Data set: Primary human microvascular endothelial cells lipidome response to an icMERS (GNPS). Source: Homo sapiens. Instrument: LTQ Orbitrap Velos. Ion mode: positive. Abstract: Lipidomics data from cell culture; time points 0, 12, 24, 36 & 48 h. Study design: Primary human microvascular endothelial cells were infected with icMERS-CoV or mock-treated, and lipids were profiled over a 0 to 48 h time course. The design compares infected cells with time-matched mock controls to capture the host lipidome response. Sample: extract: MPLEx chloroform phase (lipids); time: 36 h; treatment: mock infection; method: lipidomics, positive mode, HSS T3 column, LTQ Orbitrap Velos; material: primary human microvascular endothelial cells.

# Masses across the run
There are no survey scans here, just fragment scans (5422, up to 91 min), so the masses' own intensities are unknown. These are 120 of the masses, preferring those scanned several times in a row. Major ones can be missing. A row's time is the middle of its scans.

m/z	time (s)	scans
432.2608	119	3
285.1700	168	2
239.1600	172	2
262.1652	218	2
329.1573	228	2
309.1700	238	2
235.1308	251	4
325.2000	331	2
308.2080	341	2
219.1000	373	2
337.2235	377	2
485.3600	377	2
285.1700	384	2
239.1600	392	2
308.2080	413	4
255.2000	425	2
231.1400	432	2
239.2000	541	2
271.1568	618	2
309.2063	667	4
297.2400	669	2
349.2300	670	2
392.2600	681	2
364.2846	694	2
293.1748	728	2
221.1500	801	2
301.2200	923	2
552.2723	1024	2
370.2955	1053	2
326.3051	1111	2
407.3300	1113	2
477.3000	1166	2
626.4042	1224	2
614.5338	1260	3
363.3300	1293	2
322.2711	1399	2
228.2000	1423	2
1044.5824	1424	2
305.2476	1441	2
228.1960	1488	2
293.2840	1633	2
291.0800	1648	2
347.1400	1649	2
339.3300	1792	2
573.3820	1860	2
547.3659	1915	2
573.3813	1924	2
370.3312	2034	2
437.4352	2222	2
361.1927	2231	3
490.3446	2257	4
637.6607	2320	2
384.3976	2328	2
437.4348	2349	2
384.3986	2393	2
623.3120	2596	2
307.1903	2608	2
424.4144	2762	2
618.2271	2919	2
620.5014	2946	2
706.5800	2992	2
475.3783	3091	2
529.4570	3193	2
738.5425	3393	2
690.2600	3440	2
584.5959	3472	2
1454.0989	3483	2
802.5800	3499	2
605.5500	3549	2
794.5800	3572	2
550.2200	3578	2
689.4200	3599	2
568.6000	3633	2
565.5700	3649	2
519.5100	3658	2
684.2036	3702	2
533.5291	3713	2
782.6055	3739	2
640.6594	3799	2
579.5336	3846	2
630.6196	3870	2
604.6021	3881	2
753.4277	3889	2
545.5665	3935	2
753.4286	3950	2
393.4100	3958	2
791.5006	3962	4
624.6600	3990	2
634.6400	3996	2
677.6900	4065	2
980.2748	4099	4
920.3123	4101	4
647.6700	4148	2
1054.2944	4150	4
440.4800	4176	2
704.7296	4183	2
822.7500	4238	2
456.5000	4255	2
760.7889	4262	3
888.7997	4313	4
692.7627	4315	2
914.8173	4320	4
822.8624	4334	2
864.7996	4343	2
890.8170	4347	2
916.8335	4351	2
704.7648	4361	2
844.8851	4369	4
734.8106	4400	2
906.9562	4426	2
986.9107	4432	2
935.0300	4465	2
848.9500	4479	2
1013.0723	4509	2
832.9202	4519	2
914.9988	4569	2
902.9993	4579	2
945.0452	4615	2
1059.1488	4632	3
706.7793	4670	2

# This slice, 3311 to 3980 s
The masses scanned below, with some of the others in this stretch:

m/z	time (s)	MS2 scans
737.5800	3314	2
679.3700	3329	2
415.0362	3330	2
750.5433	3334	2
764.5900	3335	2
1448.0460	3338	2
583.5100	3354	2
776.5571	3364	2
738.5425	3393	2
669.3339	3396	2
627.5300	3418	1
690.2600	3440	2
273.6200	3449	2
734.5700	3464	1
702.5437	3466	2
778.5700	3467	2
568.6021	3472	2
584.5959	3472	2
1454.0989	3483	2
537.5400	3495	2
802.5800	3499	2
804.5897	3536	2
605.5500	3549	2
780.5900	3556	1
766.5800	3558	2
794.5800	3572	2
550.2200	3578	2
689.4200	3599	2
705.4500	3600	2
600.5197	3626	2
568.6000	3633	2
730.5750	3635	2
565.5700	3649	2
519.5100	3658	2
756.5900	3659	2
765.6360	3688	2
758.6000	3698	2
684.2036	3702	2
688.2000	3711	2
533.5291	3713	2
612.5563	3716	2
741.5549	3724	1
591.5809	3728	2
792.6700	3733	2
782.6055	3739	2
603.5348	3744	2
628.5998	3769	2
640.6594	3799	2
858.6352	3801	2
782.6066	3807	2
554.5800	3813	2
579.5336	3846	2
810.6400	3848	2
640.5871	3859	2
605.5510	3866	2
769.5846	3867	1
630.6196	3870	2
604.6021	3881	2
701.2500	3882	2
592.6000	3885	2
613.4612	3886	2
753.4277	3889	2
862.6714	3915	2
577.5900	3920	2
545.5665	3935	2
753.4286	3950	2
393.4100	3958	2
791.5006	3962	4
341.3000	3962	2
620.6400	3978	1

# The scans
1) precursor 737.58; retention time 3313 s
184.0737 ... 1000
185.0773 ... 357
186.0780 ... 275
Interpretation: No confident match or formula.

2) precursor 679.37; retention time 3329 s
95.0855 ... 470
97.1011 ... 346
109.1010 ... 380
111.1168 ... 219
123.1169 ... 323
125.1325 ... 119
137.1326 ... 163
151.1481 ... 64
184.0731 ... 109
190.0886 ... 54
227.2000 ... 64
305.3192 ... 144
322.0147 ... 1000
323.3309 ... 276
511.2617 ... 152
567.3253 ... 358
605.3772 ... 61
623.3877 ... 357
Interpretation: By mass alone: 151.1481 C11H19+, 137.1326 C10H17+, 125.1325 C9H17+, 123.1169 C9H15+, 111.1168 C8H15+, 109.1010 C8H13+, 97.1011 C7H13+, 95.0855 C7H11+.

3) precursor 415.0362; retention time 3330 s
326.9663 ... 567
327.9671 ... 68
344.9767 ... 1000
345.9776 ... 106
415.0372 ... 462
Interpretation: Likely inorganic or metal-containing ion.

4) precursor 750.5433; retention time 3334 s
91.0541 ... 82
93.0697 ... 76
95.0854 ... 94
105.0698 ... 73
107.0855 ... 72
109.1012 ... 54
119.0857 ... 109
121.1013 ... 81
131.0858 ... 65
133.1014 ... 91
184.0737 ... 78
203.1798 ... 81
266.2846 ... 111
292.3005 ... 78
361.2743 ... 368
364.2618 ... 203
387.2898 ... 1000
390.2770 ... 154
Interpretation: [M+H]+ of PE O-38:6, C43H76NO7P; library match, given at the level the spectrum supports. (ether phosphatidylethanolamine).
Annotated peaks: m/z 91.0541 C7H7+; m/z 93.0697 C7H9+; m/z 95.0854 C7H11+; m/z 105.0698 C8H9+; m/z 107.0855 C8H11+; m/z 109.1012 C8H13+; m/z 119.0857 C9H11+; m/z 121.1013 C9H13+; m/z 131.0858 C10H11+; m/z 133.1014 C10H13+; m/z 184.0737 C5H15NO4P+; m/z 203.1798 C15H23+; m/z 266.2846 C18H36N+; m/z 361.2743 C23H37O3+; m/z 387.2898 C25H39O3+; m/z 390.2770 C20H41NO4P+

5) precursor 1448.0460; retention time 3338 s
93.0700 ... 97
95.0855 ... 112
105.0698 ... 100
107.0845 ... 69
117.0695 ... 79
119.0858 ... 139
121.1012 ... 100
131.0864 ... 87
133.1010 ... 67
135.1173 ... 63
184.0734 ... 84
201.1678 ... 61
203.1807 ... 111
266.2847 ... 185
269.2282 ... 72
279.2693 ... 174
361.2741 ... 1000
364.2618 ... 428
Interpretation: By mass alone: 135.1173 C10H15+, 133.1010 C10H13+, 131.0864 C10H11+, 121.1012 C9H13+, 119.0858 C9H11+, 117.0695 C9H9+, 105.0698 C8H9+, 95.0855 C7H11+, 93.0700 C7H9+.

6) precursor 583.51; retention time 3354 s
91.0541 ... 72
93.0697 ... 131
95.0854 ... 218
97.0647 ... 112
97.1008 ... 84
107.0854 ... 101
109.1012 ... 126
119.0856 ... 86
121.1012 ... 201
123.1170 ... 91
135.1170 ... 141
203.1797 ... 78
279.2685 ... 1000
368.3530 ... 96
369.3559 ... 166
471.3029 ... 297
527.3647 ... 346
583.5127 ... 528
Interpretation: By mass alone: 135.1170 C10H15+, 123.1170 C9H15+, 121.1012 C9H13+, 119.0856 C9H11+, 109.1012 C8H13+, 107.0854 C8H11+, 97.1008 C7H13+, 95.0854 C7H11+, 93.0697 C7H9+, 91.0541 C7H7+.

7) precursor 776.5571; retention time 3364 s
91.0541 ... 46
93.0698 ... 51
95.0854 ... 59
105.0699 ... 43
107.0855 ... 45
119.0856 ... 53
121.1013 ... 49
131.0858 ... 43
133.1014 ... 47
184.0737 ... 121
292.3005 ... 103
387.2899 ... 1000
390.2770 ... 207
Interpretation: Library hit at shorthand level: PE O-40:7 | C45H78NO7P | [M+H]+. Compound class: ether phosphatidylethanolamine.
Annotated peaks: m/z 91.0541 C7H7+; m/z 93.0698 C7H9+; m/z 95.0854 C7H11+; m/z 105.0699 C8H9+; m/z 107.0855 C8H11+; m/z 119.0856 C9H11+; m/z 121.1013 C9H13+; m/z 131.0858 C10H11+; m/z 133.1014 C10H13+; m/z 184.0737 C5H15NO4P+; m/z 292.3005 C20H38N+; m/z 387.2899 C25H39O3+; m/z 390.2770 C20H41NO4P+

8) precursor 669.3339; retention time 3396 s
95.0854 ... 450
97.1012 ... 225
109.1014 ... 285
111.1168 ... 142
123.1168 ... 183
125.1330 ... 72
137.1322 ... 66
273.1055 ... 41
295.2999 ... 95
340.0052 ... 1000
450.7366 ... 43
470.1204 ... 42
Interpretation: By mass alone: 137.1322 C10H17+, 125.1330 C9H17+, 123.1168 C9H15+, 111.1168 C8H15+, 109.1014 C8H13+, 97.1012 C7H13+, 95.0854 C7H11+.

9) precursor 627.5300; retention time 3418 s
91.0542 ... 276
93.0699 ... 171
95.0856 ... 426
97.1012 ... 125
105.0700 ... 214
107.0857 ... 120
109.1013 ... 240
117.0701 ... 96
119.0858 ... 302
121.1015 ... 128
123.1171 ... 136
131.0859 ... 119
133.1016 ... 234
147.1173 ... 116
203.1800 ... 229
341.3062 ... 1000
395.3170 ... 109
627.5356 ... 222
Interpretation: By mass alone: 147.1173 C11H15+, 133.1016 C10H13+, 131.0859 C10H11+, 123.1171 C9H15+, 121.1015 C9H13+, 119.0858 C9H11+, 117.0701 C9H9+, 109.1013 C8H13+, 107.0857 C8H11+, 105.0700 C8H9+, 97.1012 C7H13+, 95.0856 C7H11+, 93.0699 C7H9+, 91.0542 C7H7+. Commonly read as 91.0542 (benzyl or tropylium), though other structures fit.

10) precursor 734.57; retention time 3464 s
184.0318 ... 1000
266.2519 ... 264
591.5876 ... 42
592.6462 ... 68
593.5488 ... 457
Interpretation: Level 3: PE 35:0 | C40H80NO8P | [M+H]+.
Annotated peaks: m/z 593.5488 C38H73O4+

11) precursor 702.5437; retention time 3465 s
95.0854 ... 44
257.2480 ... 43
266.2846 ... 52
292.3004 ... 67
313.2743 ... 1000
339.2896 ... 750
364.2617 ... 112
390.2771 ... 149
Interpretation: Lipid PE O-34:2 (C39H76NO7P, [M+H]+), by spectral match.
Annotated peaks: m/z 95.0854 C7H11+; m/z 257.2480 C16H33O2+; m/z 266.2846 C18H36N+; m/z 292.3004 C20H38N+; m/z 313.2743 C19H37O3+; m/z 339.2896 C21H39O3+; m/z 390.2771 C20H41NO4P+

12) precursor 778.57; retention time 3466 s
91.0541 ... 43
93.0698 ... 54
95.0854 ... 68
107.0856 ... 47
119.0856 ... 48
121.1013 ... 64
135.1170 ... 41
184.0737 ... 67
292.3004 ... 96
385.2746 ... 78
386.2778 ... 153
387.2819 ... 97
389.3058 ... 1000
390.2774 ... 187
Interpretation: Tentative: PE O-40:6 (C45H80NO7P, [M+H]+). Only the total of carbons and double bonds is known. (ether phosphatidylethanolamine).
Annotated peaks: m/z 91.0541 C7H7+; m/z 93.0698 C7H9+; m/z 95.0854 C7H11+; m/z 107.0856 C8H11+; m/z 119.0856 C9H11+; m/z 121.1013 C9H13+; m/z 135.1170 C10H15+; m/z 184.0737 C5H15NO4P+; m/z 292.3004 C20H38N+; m/z 385.2746 C25H37O3+; m/z 389.3058 C25H41O3+

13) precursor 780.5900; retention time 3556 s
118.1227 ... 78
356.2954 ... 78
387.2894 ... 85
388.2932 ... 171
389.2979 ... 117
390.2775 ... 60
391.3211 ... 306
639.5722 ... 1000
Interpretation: By mass alone: 118.1227 C6H16NO+.

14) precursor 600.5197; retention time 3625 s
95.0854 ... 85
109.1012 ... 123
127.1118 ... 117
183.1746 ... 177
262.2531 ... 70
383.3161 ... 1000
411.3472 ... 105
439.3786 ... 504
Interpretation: triacylglycerol; TG 32:0; C35H66O6; [M+NH4]+. Only the total of carbons and double bonds is known.
Annotated peaks: m/z 95.0854 C7H11+; m/z 109.1012 C8H13+; m/z 127.1118 C8H15O+; m/z 183.1746 C12H23O+; m/z 262.2531 C18H32N+; m/z 383.3161 C23H43O4+; m/z 411.3472 C25H47O4+; m/z 439.3786 C27H51O4+

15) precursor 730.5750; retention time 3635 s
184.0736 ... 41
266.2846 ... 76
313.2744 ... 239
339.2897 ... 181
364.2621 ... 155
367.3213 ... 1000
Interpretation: Lipid PE O-36:2 (C41H80NO7P, [M+H]+), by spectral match. Compound class: ether phosphatidylethanolamine.
Annotated peaks: m/z 184.0736 C5H15NO4P+; m/z 266.2846 C18H36N+; m/z 313.2744 C19H37O3+; m/z 339.2897 C21H39O3+; m/z 367.3213 C23H43O3+

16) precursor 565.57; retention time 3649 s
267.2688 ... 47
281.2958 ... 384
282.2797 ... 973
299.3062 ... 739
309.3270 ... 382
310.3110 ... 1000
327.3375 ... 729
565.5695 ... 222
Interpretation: No confident match or formula.

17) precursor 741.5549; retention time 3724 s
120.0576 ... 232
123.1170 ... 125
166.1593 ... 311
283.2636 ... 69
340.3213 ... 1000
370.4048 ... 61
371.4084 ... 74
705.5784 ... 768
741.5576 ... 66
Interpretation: By mass alone: 166.1593 C11H20N+, 123.1170 C9H15+.

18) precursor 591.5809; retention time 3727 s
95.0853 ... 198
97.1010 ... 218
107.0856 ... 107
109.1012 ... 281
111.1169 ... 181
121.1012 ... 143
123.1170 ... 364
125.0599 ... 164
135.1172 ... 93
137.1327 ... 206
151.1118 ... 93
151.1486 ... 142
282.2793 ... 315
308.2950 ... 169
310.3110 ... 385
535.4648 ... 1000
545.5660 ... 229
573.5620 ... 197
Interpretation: By mass alone: 151.1486 C11H19+, 137.1327 C10H17+, 135.1172 C10H15+, 123.1170 C9H15+, 121.1012 C9H13+, 111.1169 C8H15+, 109.1012 C8H13+, 107.0856 C8H11+, 97.1010 C7H13+, 95.0853 C7H11+.

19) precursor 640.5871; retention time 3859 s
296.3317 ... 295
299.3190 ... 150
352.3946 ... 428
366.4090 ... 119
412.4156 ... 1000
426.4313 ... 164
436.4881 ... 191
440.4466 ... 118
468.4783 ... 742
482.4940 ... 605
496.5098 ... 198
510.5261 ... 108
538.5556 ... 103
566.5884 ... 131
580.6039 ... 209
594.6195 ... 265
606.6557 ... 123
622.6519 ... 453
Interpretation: Level 4: C39H78NO5+.
Annotated peaks: m/z 296.3317 C20H42N+; m/z 352.3946 C24H50N+; m/z 366.4090 C25H52N+; m/z 412.4156 C26H54NO2+; m/z 426.4313 C27H56NO2+; m/z 436.4881 C30H62N+; m/z 440.4466 C28H58NO2+; m/z 468.4783 C30H62NO2+; m/z 482.4940 C31H64NO2+; m/z 496.5098 C32H66NO2+; m/z 510.5261 C33H68NO2+; m/z 538.5556 C35H72NO2+; m/z 566.5884 C37H76NO2+ (C2H2O3 lost)

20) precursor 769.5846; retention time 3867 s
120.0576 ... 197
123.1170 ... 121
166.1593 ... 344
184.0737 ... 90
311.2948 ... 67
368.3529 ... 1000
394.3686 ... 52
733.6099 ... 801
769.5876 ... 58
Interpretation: By mass alone: 166.1593 C11H20N+, 123.1170 C9H15+.

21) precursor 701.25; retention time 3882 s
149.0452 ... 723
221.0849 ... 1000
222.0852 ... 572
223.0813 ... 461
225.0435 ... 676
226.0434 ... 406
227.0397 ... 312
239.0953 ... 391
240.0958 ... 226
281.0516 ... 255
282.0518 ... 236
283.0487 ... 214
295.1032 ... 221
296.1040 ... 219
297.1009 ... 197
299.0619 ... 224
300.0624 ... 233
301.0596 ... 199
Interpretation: Not annotated.

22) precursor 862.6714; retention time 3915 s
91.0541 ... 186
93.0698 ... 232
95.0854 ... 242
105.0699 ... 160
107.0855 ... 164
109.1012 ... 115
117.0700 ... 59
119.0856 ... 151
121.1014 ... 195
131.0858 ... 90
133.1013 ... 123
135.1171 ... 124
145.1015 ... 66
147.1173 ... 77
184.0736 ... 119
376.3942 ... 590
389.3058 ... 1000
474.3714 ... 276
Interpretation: By mass alone: 147.1173 C11H15+, 145.1015 C11H13+, 135.1171 C10H15+, 133.1013 C10H13+, 131.0858 C10H11+, 121.1014 C9H13+, 119.0856 C9H11+, 117.0700 C9H9+, 109.1012 C8H13+, 107.0855 C8H11+, 105.0699 C8H9+, 95.0854 C7H11+, 93.0698 C7H9+, 91.0541 C7H7+. Commonly read as 91.0541 (benzyl or tropylium), though other structures fit.

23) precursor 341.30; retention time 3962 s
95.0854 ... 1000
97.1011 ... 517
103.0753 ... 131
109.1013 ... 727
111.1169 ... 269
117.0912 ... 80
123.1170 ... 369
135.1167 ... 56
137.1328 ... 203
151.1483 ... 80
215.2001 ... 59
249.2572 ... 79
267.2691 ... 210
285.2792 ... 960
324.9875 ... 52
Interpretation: By mass alone: 151.1483 C11H19+, 137.1328 C10H17+, 135.1167 C10H15+, 123.1170 C9H15+, 117.0912 C6H13O2+, 111.1169 C8H15+, 109.1013 C8H13+, 97.1011 C7H13+, 95.0854 C7H11+.

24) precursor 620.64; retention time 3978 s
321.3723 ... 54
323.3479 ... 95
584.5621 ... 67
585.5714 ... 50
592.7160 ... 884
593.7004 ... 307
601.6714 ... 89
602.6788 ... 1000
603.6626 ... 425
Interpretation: Likely inorganic or metal-containing ion.

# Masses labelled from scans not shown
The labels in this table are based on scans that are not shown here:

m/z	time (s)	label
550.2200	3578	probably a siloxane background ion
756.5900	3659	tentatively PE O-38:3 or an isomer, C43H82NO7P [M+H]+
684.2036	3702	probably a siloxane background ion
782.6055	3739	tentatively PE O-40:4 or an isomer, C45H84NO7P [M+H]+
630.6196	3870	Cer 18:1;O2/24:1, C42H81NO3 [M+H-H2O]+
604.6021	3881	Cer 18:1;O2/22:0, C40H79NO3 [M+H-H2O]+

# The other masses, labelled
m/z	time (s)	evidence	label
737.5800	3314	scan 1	no label
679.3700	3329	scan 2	no label
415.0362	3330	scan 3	probably an inorganic or metal-containing ion
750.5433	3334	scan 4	putatively PE O-38:6, C43H76NO7P [M+H]+
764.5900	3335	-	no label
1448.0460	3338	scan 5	no label
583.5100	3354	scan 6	no label
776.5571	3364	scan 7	putatively PE O-40:7, C45H78NO7P [M+H]+
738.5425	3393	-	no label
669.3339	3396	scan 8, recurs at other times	no label (perhaps background, or a peak's tail)
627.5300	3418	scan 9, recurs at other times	no label (perhaps background, or a peak's tail)
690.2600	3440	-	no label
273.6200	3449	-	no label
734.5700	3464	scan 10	PE 35:0, C40H80NO8P [M+H]+
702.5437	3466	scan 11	putatively PE O-34:2, C39H76NO7P [M+H]+
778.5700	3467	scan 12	tentatively PE O-40:6 or an isomer, C45H80NO7P [M+H]+
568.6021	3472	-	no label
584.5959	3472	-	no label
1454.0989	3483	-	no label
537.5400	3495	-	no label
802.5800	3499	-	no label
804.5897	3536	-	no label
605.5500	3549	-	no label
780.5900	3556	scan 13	no label
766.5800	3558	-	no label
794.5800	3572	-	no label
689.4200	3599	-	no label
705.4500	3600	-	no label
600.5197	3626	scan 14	TG 32:0, C35H66O6 [M+NH4]+
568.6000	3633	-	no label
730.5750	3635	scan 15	putatively PE O-36:2, C41H80NO7P [M+H]+
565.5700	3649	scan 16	no label
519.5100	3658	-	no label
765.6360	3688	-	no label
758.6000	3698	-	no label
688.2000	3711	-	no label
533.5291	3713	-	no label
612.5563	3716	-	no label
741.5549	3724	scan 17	no label
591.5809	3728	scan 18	no label
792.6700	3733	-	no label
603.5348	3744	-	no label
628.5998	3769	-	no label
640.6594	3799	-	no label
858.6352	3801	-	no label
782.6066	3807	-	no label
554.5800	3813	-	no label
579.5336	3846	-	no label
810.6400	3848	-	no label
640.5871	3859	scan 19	C39H78NO5+
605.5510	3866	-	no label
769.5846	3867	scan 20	no label
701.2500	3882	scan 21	no label
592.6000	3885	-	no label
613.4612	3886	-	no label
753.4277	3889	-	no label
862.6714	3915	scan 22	no label
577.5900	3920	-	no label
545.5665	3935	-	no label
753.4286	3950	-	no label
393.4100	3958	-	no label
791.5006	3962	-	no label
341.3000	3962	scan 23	no label
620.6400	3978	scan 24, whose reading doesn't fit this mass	no label